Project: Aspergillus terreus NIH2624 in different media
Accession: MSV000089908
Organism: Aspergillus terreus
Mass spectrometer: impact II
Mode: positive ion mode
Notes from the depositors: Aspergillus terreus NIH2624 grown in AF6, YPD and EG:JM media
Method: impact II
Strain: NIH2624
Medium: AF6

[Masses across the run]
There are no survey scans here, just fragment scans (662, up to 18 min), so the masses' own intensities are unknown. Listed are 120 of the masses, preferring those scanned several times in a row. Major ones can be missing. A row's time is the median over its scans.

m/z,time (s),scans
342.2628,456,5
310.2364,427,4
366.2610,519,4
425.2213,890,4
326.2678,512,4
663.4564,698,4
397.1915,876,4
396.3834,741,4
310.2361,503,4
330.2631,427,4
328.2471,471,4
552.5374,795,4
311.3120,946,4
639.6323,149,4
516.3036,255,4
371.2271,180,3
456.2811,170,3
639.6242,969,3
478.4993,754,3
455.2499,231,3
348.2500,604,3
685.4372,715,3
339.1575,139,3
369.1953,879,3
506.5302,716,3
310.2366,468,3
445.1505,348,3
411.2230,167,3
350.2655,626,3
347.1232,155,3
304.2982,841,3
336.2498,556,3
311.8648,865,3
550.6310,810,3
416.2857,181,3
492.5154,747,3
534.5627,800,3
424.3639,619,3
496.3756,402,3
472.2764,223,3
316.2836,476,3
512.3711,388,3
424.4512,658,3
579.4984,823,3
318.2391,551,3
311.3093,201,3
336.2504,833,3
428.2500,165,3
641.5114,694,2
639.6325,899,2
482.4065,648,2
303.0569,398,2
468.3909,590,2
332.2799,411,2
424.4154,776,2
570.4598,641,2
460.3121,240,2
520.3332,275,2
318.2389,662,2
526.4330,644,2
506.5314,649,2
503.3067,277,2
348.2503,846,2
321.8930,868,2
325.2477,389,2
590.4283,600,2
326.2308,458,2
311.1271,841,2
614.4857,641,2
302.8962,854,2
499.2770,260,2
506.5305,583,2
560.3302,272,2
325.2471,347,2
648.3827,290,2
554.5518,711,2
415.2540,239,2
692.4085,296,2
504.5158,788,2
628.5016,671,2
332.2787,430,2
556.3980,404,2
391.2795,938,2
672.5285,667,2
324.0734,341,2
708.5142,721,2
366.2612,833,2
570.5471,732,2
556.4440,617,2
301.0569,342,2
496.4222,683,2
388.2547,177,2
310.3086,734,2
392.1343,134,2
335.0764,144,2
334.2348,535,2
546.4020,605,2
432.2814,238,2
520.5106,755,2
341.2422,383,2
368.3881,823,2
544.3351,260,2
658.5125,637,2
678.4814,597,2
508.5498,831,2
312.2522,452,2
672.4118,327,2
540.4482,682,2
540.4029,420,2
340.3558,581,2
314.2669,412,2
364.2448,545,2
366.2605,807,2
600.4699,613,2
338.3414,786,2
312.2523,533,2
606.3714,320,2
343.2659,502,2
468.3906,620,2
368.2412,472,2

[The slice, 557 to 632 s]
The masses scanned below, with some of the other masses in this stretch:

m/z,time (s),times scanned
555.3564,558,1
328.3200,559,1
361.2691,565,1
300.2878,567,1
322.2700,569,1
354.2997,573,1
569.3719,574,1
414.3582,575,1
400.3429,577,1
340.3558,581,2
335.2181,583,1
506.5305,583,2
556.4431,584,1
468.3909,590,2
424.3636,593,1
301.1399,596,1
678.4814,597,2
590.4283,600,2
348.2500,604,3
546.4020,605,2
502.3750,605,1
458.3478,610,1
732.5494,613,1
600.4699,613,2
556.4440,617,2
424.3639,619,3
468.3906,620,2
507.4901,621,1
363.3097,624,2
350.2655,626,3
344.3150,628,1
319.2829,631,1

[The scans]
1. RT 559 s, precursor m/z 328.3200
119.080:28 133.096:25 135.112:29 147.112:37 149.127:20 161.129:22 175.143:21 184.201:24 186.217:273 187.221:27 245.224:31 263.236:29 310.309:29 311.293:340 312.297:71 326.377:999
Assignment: Ion formula probably C20H42NO2+. Some main peaks are unassigned, so the spectrum may be mixed.

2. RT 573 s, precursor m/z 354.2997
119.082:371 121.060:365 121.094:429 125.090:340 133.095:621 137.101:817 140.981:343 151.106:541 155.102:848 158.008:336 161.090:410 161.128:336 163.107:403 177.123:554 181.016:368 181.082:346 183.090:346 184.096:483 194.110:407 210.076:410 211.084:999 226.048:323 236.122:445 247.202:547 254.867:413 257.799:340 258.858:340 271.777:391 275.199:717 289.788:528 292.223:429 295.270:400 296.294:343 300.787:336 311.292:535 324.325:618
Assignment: Ion formula probably C21H40NO3+. Some main peaks are unassigned, so the spectrum may be mixed.

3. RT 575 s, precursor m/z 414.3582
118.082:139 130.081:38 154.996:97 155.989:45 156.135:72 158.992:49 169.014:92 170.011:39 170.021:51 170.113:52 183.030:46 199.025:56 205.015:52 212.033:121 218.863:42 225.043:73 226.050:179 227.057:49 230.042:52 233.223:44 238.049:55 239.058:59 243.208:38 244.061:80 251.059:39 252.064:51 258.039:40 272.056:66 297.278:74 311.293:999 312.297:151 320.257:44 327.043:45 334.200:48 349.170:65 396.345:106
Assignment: Ion formula C24H48NO4+; adduct and structure open.

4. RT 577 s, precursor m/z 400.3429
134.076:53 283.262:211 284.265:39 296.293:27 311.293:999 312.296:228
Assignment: Ion formula probably C23H46NO4+.

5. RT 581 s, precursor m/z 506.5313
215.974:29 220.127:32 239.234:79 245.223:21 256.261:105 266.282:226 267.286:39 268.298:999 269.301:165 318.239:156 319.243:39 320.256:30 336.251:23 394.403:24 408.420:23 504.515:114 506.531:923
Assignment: Ion formula probably C34H68NO+.

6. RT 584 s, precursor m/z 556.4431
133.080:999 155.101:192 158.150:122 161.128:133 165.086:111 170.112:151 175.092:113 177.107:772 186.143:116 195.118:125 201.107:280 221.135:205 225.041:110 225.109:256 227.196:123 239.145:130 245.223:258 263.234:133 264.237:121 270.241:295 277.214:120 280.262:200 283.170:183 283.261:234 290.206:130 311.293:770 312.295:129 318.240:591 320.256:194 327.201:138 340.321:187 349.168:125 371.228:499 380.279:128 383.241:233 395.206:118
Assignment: Ion formula probably C28H62NO9+. Some main peaks are unassigned, so the spectrum may be mixed.

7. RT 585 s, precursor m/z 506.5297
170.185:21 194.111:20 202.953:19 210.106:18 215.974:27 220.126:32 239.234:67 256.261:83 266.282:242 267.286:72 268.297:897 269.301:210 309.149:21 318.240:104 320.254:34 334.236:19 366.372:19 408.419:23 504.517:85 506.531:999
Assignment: Ion formula probably C34H68NO+.

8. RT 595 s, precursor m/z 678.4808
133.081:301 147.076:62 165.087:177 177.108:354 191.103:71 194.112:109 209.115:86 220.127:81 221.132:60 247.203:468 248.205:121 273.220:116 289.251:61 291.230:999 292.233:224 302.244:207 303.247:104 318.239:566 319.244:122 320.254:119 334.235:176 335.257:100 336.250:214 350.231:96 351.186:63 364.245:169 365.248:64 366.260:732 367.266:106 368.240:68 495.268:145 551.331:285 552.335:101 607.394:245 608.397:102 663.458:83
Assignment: Ion formula probably C35H68NO11+.

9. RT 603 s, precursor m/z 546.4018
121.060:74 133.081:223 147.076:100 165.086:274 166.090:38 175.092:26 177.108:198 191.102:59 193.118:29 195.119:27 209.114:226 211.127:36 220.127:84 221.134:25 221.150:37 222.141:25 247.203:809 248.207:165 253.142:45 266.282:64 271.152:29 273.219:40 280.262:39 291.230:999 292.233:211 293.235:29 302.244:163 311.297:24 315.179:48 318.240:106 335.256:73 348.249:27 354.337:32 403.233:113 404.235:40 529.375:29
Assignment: Ion formula C29H56NO8+; adduct and structure open. Some main peaks are unassigned, so the spectrum may be mixed.

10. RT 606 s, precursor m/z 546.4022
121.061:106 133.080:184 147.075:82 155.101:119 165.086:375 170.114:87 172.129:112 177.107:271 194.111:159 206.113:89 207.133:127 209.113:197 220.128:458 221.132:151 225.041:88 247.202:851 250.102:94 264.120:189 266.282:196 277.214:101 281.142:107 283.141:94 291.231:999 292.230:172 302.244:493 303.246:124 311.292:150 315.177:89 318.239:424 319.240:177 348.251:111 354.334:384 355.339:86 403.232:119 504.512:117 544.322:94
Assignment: Ion formula C29H56NO8+; adduct and structure open. This scan alone may not settle the call.

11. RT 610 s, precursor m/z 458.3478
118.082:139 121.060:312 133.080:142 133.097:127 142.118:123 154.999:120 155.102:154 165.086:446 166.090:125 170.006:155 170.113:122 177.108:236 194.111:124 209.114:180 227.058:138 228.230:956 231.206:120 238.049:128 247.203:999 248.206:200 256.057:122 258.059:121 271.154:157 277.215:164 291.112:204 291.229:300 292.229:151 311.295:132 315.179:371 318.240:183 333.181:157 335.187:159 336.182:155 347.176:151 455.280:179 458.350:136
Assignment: Ion formula probably C25H48NO6+. The call may need more than this one scan. Some main peaks are unassigned, so the spectrum may be mixed.

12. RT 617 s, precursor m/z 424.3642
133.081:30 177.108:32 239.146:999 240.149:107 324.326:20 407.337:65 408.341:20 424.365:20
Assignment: Ion formula C22H50NO6+; adduct and structure open. Some main peaks are unassigned, so the spectrum may be mixed.

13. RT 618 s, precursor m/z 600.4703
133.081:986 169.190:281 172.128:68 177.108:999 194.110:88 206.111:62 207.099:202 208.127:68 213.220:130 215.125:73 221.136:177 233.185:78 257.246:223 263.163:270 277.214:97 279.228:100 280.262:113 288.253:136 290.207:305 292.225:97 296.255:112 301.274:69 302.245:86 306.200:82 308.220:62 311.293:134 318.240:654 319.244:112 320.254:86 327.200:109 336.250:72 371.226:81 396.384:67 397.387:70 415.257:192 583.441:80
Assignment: Ion formula probably C30H66NO10+. Some main peaks are unassigned, so the spectrum may be mixed.

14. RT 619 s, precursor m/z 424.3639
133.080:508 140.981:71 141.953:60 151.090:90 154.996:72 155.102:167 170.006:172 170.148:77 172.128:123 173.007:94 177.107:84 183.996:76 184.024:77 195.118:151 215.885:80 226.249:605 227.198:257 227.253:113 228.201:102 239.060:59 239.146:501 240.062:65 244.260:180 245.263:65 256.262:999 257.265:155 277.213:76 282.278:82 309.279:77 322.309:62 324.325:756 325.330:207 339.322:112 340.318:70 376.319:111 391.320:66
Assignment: Ion formula probably C22H50NO6+.

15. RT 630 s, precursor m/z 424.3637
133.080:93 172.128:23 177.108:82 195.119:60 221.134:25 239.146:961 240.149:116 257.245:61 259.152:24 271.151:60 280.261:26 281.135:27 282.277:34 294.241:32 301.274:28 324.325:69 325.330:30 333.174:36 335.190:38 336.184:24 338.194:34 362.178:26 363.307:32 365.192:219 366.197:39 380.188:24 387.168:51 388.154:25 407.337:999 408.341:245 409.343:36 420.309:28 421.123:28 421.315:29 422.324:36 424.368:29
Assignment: [M+NH4]+ of C22H46O6; probably Laureth-5, CCCCCCCCCCCCOCCOCCOCCOCCOCCO or a near isomer.

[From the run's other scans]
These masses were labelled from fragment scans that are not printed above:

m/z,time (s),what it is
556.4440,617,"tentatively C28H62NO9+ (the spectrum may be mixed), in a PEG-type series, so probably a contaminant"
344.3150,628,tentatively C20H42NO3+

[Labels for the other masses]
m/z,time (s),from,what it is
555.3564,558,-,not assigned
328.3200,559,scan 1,tentatively C20H42NO2+ (the spectrum may be mixed)
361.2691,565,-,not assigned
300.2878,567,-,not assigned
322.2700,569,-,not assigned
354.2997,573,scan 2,tentatively C21H40NO3+ (the spectrum may be mixed)
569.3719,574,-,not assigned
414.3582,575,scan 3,probably C24H48NO4+
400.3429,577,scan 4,tentatively C23H46NO4+
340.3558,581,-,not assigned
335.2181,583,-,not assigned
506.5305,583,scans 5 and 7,tentatively C34H68NO+
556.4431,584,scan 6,"tentatively C28H62NO9+ (the spectrum may be mixed), in a PEG-type series, so probably a contaminant"
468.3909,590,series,"probably a PEG-type polymer or detergent, in a series with steps of C2H4O"
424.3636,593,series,"probably a PEG-type polymer or detergent, in a series with steps of C2H4O"
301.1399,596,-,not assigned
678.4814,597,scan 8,"tentatively C35H68NO11+, in a PEG-type series, so probably a contaminant"
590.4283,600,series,"probably a PEG-type polymer or detergent, in a series with steps of C2H4O"
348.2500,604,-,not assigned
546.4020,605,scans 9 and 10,"probably C29H56NO8+ (the spectrum may be mixed), in a PEG-type series, so probably a contaminant"
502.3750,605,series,"probably a PEG-type polymer or detergent, in a series with steps of C2H4O"
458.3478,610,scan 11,"tentatively C25H48NO6+ (the spectrum may be mixed), in a PEG-type series, so probably a contaminant"
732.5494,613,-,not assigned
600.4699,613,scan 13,"tentatively C30H66NO10+ (the spectrum may be mixed), in a PEG-type series, so probably a contaminant"
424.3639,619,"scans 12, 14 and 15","likely Laureth-5 or an isomer, C22H46O6 [M+NH4]+, usually a lab contaminant"
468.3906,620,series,"probably a PEG-type polymer or detergent, in a series with steps of C2H4O"
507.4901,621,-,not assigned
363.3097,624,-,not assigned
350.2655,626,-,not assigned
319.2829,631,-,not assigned